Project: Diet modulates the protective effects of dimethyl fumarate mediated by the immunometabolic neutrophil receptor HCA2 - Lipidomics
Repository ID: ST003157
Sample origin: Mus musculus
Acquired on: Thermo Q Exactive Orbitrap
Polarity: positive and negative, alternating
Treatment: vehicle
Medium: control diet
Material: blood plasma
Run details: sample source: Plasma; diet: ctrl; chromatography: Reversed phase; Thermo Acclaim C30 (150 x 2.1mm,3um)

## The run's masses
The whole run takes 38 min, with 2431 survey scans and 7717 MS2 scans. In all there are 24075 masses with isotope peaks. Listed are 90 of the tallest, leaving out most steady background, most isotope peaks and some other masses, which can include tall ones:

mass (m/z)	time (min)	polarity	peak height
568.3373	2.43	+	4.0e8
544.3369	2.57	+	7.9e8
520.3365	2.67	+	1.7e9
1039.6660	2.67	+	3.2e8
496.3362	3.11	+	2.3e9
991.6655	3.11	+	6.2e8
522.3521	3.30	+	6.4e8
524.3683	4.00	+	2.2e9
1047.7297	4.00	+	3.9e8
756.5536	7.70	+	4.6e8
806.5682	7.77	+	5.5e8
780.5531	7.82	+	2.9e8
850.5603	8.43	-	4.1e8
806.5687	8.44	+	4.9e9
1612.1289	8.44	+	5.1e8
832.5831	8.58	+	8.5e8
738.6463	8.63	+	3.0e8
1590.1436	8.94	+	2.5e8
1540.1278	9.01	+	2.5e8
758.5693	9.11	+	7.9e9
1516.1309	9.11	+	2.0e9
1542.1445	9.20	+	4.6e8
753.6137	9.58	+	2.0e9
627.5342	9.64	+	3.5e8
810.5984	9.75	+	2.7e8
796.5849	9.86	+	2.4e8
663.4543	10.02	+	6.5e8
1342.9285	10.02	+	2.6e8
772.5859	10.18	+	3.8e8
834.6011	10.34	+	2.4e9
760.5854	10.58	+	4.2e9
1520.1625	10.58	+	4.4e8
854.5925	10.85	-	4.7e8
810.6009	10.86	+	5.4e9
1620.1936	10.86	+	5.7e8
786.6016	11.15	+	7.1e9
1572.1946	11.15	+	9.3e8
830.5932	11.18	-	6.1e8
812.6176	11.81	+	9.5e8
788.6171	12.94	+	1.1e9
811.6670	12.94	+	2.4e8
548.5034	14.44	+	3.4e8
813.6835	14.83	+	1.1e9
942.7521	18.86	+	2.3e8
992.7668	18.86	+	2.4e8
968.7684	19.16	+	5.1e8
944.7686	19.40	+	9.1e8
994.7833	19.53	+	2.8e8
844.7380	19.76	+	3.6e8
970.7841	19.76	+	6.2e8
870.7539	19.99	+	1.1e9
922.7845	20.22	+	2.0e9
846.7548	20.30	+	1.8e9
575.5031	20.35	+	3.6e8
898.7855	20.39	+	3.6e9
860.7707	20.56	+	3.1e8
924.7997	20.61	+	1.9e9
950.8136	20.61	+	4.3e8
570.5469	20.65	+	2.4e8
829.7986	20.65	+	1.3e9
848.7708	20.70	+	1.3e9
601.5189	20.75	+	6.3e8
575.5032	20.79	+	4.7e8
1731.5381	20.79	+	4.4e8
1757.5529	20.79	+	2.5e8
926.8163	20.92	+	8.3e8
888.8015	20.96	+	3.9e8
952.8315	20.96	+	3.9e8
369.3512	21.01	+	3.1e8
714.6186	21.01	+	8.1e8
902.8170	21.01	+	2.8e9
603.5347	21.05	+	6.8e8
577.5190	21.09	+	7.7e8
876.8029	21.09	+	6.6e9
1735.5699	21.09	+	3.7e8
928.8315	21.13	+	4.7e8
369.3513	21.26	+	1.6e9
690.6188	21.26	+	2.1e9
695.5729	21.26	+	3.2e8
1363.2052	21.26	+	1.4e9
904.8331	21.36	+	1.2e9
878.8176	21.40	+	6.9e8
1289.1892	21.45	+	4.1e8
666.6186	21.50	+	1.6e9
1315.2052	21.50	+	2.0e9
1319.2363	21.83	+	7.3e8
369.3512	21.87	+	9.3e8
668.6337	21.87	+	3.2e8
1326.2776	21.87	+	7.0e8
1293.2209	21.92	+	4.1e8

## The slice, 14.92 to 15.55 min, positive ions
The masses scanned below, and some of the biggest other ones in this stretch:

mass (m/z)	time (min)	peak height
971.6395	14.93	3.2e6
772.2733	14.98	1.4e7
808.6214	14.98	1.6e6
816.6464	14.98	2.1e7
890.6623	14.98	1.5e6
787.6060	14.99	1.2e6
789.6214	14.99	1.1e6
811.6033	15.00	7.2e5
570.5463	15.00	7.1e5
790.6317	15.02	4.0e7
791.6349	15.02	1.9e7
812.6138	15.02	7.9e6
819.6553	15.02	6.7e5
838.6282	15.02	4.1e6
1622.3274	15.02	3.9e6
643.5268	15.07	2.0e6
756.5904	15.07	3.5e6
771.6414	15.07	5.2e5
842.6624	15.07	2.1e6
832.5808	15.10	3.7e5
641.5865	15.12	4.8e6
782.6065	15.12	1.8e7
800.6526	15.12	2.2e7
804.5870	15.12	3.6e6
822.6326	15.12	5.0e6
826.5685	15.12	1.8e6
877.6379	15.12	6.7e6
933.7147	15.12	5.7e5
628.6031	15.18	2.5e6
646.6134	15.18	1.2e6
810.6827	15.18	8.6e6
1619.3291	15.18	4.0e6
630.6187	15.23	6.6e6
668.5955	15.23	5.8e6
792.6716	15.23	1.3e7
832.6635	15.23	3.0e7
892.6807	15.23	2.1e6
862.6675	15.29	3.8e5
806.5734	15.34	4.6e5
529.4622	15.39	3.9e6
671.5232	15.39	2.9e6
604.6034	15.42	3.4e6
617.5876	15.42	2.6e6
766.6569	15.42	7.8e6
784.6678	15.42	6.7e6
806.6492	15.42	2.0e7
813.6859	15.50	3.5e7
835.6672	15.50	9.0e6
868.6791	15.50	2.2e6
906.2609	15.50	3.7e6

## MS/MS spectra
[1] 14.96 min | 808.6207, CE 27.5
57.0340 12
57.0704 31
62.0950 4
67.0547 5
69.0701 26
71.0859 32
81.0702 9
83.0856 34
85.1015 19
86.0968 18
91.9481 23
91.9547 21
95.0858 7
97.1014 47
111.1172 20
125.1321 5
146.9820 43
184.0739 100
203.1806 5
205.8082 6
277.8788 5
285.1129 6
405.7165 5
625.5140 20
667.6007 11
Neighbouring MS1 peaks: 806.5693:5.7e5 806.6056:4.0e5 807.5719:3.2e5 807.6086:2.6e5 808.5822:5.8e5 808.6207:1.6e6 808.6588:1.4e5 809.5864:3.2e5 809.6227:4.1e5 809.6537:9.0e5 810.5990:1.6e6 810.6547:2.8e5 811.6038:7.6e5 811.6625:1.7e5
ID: Best ion formula, uncertain: C47H87NO7P+. This spectrum alone may not be enough to confirm it.
Peak formulas, by exact mass:
- 667.6007 = C45H79O3+ loss of C2H8NO4P
- 625.5140 = C34H74O7P+ loss of C13H13N
- 203.1806 = C15H23+
- 184.0739 = C5H15NO4P+
- 125.1321 = C9H17+
- 111.1172 = C8H15+
- 97.1014 = C7H13+
- 95.0858 = C7H11+
- 86.0968 = C5H12N+
- 85.1015 = C6H13+
- 83.0856 = C6H11+
- 81.0702 = C6H9+
- 71.0859 = C5H11+
- 69.0701 = C5H9+
- 67.0547 = C5H7+
- 57.0704 = C4H9+
- 57.0340 = C3H5O+

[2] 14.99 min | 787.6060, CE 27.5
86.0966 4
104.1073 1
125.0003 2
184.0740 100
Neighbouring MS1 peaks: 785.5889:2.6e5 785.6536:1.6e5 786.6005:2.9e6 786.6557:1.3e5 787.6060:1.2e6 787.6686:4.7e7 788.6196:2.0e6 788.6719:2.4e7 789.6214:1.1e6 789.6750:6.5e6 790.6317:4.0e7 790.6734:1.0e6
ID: Ion formula C44H85NO8P+; adduct and structure open. Likely class: Glycerophospholipids. The selected precursor is its M+1 isotope peak. The spectrum may be mixed.

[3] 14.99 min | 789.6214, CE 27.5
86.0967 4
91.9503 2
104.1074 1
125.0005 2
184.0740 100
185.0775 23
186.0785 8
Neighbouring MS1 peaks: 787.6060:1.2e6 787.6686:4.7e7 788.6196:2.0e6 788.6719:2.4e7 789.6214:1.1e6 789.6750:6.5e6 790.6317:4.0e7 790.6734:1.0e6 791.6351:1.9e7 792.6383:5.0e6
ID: Likely the lipid PC 36:1 (C44H86NO8P, [M+H]+). The selected precursor is its M+1 isotope peak. The spectrum may be mixed.

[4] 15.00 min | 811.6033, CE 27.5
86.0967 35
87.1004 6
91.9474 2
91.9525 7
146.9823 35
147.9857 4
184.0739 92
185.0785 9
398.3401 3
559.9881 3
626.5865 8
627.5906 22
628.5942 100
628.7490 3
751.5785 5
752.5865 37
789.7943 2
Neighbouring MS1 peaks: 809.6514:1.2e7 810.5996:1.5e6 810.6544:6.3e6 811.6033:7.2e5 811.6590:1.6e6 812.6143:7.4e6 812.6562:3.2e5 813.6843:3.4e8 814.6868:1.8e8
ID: Likely the lipid PC 38:4 (C46H84NO8P, [M+H]+). The selected precursor is its M+1 isotope peak. The spectrum may be mixed.

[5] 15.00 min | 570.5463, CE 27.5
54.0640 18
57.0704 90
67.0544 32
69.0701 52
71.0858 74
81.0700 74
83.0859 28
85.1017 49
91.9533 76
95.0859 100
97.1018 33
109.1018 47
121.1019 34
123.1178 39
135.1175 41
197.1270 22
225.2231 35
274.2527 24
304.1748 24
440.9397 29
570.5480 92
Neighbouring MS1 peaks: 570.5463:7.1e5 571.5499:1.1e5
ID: Small ions: 135.1175 C10H15+, 123.1178 C9H15+, 121.1019 C9H13+, 109.1018 C8H13+, 97.1018 C7H13+, 95.0859 C7H11+, 85.1017 C6H13+, 83.0859 C6H11+, 81.0700 C6H9+, 71.0858 C5H11+, 69.0701 C5H9+, 67.0544 C5H7+, 57.0704 C4H9+.

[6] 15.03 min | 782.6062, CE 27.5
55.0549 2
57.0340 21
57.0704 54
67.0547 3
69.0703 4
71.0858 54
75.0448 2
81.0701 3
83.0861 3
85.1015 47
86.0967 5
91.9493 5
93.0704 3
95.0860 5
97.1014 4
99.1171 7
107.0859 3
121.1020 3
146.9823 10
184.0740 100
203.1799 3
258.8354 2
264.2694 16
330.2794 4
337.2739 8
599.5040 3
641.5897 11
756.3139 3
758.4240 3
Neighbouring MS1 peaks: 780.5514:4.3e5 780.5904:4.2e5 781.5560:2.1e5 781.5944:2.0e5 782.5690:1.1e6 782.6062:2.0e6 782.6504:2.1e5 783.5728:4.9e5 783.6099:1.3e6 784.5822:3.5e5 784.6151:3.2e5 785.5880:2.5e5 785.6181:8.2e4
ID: Losses from the precursor: C2H8NO4P to 641.5897. Small ions: 99.1171 C7H15+, 95.0860 C7H11+, 85.1015 C6H13+, 71.0858 C5H11+, 57.0704 C4H9+, 57.0340 C3H5O+.

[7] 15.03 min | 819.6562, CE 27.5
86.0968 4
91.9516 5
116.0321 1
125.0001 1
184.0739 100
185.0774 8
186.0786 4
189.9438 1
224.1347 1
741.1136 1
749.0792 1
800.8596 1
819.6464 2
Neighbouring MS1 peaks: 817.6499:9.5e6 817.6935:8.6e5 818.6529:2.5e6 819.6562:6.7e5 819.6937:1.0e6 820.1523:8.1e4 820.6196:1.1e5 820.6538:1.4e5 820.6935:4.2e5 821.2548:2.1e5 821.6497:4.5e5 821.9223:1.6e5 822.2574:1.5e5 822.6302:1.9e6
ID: Likely formula C45H88NO8P ([M+NH4]+, ion C45H92N2O8P+). The spectrum may be mixed.
Peak formulas, by exact mass:
- 184.0739 = C5H15NO4P+

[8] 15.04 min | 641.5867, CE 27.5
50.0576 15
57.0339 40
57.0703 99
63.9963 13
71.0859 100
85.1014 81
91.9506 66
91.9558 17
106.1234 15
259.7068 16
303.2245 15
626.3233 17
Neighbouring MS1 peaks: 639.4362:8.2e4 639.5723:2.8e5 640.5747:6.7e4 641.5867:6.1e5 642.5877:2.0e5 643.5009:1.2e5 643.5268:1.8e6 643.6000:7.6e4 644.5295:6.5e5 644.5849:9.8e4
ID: Small ions: 85.1014 C6H13+, 71.0859 C5H11+, 57.0703 C4H9+, 57.0339 C3H5O+. Candidate ion formulas, none certain: C43H77O3+ 0.49.

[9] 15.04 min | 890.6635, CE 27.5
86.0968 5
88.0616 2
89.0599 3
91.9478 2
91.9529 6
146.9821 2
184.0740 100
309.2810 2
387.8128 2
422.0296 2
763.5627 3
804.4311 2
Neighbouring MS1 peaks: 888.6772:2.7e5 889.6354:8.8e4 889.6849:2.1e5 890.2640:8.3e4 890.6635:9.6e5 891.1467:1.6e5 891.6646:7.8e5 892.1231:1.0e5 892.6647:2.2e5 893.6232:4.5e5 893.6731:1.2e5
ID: Lipid PC 44:6 (C52H92NO8P, [M+H]+); chains and positions are not fixed.
Peak formulas, by exact mass:
- 184.0740 = C5H15NO4P+
- 86.0968 = C5H12N+

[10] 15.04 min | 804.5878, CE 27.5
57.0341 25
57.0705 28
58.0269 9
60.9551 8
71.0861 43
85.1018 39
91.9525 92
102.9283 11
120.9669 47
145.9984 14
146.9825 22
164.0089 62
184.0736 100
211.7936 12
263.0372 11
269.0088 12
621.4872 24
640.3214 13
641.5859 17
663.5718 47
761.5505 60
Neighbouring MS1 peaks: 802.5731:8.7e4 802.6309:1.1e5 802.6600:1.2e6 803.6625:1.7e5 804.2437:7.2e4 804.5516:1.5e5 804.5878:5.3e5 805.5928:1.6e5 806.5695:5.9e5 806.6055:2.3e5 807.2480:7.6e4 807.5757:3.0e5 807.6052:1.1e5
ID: Best ion formula, uncertain: C45H84NNaO7P+.
Peak formulas, by exact mass:
- 761.5505 = C43H79NaO7P+ loss of C2H5N
- 164.0089 = C2H8NNaO4P+
- 146.9825 = C2H5NaO4P+
- 145.9984 = C2H6NNaO3P+
- 85.1018 = C6H13+
- 71.0861 = C5H11+
- 57.0705 = C4H9+
- 57.0341 = C3H5O+

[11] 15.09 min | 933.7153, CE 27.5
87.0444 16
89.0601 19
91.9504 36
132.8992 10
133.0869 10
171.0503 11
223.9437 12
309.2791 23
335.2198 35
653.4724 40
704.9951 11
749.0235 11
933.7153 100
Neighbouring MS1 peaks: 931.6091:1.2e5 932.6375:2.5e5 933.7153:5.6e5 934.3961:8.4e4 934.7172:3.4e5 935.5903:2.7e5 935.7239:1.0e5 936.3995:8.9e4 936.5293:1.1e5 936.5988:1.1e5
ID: Small ions: 89.0601 C4H9O2+, 87.0444 C4H7O2+.

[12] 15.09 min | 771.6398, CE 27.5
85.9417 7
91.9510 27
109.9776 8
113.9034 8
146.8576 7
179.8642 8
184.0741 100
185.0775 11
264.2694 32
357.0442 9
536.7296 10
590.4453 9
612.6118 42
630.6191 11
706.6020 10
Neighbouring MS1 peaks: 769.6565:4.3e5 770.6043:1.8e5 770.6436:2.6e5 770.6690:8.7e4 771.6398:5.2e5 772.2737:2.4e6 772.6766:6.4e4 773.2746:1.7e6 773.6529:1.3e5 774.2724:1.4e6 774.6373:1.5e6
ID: Ion formula C44H88N2O6P+; adduct and structure open.
Peak formulas, by exact mass:
- 630.6191 = C42H80NO2+ loss of C2H8NO4P
- 612.6118 = C42H78NO+
- 264.2694 = C18H34N+
- 184.0741 = C5H15NO4P+

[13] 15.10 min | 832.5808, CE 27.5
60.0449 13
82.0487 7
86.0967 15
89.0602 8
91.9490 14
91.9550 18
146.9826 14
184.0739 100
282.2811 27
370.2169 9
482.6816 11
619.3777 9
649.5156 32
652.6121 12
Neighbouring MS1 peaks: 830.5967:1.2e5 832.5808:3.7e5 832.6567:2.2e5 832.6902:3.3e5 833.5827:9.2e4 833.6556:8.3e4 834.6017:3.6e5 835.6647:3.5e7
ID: Likely formula C48H82NO8P ([M+H]+, ion C48H83NO8P+). Likely class: Glycerophospholipids.
Peak formulas, by exact mass:
- 619.3777 = C35H56O7P+
- 282.2811 = C18H36NO+
- 184.0739 = C5H15NO4P+
- 86.0967 = C5H12N+
- 60.0449 = C2H6NO+

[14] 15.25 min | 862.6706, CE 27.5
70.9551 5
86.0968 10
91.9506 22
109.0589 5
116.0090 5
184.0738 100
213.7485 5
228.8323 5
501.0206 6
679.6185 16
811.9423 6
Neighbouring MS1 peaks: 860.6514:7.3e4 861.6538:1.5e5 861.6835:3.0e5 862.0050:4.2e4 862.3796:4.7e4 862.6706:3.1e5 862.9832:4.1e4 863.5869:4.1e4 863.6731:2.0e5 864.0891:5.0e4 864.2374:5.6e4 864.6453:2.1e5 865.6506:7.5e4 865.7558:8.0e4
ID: Precursor ion composition C51H93NO7P+; no structure assigned.
Peak formulas, by exact mass:
- 184.0738 = C5H15NO4P+
- 86.0968 = C5H12N+

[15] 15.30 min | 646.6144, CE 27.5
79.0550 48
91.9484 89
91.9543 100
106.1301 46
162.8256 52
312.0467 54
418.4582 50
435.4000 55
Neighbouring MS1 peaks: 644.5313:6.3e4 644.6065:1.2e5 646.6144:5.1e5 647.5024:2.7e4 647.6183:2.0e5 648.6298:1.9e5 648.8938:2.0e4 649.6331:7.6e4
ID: Best ion formula, uncertain: C42H80NO3+. Another ion of the same compound would help confirm this. Some main peaks are unassigned, so the spectrum may be mixed.

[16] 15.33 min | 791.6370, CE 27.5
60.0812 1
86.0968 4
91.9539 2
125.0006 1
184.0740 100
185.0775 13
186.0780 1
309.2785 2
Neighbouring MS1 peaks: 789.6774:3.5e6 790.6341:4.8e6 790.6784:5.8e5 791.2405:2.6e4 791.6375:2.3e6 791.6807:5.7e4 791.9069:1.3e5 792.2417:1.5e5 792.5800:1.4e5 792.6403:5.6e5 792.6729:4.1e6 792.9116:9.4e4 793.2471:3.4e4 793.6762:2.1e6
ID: Ion formula C44H89NO8P+; adduct and structure open. Likely class: Glycerophospholipids. The selected precursor is its M+1 isotope peak.

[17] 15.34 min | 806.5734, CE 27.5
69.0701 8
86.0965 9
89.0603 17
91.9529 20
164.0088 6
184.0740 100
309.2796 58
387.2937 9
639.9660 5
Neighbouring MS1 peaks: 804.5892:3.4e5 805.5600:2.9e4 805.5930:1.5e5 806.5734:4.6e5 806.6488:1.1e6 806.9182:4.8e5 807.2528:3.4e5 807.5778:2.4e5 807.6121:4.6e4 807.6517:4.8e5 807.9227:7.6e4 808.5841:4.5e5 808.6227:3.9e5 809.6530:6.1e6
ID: Small ions: 89.0603 C4H9O2+, 86.0965 C5H12N+, 69.0701 C5H9+. The spectrum may be mixed.

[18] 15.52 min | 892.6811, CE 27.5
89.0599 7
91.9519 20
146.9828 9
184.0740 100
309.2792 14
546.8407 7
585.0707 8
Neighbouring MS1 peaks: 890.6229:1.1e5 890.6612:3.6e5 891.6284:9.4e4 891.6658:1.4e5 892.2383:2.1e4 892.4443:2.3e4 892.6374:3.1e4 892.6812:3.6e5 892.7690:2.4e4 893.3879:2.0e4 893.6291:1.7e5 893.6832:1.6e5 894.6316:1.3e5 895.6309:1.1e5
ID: Likely the lipid PC 44:5 (C52H94NO8P, [M+H]+).
Peak formulas, by exact mass:
- 309.2792 = C20H37O2+
- 184.0740 = C5H15NO4P+

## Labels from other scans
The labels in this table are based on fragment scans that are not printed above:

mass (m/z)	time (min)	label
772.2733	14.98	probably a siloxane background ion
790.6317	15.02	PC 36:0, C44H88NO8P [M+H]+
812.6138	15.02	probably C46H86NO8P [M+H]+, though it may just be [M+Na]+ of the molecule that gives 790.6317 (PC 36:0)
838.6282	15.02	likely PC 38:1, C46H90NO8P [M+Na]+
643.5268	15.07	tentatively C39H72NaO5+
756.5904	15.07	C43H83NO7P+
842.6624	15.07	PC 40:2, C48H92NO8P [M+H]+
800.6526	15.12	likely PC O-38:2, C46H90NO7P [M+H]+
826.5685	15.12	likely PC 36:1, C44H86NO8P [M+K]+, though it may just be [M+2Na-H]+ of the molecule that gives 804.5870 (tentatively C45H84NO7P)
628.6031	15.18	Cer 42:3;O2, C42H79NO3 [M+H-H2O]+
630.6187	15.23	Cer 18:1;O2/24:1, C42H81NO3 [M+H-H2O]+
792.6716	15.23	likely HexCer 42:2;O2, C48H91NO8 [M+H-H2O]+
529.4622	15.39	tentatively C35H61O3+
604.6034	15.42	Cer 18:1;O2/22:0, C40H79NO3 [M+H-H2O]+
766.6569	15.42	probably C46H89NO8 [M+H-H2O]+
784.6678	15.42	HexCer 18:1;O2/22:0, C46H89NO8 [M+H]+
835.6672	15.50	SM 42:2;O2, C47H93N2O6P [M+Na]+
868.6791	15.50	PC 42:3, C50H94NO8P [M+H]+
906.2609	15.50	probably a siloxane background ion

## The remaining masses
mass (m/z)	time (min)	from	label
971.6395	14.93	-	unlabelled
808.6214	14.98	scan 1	tentatively C47H87NO7P+
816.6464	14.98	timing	probably [M+H]+ of the molecule that gives 838.6282 (likely PC 38:1)
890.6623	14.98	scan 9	PC 44:6, C52H92NO8P [M+H]+
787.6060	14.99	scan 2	perhaps an isotope peak of C44H85NO8P+
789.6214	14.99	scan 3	perhaps an isotope peak of C44H87NO8P+
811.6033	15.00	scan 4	perhaps an isotope peak of C46H85NO8P+
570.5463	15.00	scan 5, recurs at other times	unlabelled (perhaps background, or a peak's tail)
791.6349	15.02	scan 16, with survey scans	probably an isotope peak of 790.6317
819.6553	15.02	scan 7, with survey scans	probably an isotope peak of 816.6464, and not the ion that its scan alone suggests
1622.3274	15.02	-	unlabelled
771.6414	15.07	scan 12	C44H88N2O6P+
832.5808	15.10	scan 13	probably C48H82NO8P [M+H]+
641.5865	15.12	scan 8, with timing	probably an in-source fragment of the molecule that gives 804.5870 (tentatively C45H84NO7P)
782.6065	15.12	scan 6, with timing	probably [M+H]+ of the molecule that gives 804.5870 (tentatively C45H84NO7P)
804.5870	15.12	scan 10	tentatively C45H84NNaO7P+, which with 782.6065 and 641.5865 fits [M+Na]+ of C45H84NO7P
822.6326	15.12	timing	probably [M+Na]+ of the molecule that gives 800.6526 (likely PC O-38:2)
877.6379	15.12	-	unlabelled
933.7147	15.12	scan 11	unlabelled
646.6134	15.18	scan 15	tentatively C42H80NO3+ (the spectrum may be mixed)
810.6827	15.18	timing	probably [M+H]+ of the molecule that gives 792.6716 (likely HexCer 42:2;O2)
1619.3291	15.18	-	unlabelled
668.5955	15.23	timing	probably [M+Na]+ of the molecule that gives 628.6031 (Cer 42:3;O2)
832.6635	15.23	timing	probably [M+Na]+ of the molecule that gives 792.6716 (likely HexCer 42:2;O2)
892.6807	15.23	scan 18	likely PC 44:5, C52H94NO8P [M+H]+
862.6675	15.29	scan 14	C51H93NO7P+
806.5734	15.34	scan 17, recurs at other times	unlabelled (perhaps background, or a peak's tail)
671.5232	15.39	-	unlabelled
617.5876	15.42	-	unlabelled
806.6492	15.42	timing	probably [M+Na]+ of the molecule that gives 784.6678 (HexCer 18:1;O2/22:0)
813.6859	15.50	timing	probably [M+H]+ of the molecule that gives 835.6672 (SM 42:2;O2)

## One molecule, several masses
- At 15.02 min, 2 masses probably come from one molecule, likely PC 38:1 (C46H90NO8P): 838.6282 [M+Na]+ and 816.6464 [M+H]+.
- At 15.12 min, 2 masses probably come from one molecule, likely PC O-38:2 (C46H90NO7P): 800.6526 [M+H]+ and 822.6326 [M+Na]+.
- At 15.12 min, 3 masses probably come from one molecule, C45H84NO7P: 804.5870 [M+Na]+, 782.6065 [M+H]+ and 641.5865 fragment.
- At 15.18 min, 2 masses probably come from one molecule, Cer 42:3;O2 (C42H79NO3): 628.6031 [M+H-H2O]+ and 668.5955 [M+Na]+.
- At 15.23 min, 3 masses probably come from one molecule, likely HexCer 42:2;O2 (C48H91NO8): 792.6716 [M+H-H2O]+, 810.6827 [M+H]+ and 832.6635 [M+Na]+.
- At 15.42 min, 2 masses probably come from one molecule, HexCer 18:1;O2/22:0 (C46H89NO8): 784.6678 [M+H]+ and 806.6492 [M+Na]+.
- At 15.50 min, 2 masses probably come from one molecule, SM 42:2;O2 (C47H93N2O6P): 835.6672 [M+Na]+ and 813.6859 [M+H]+.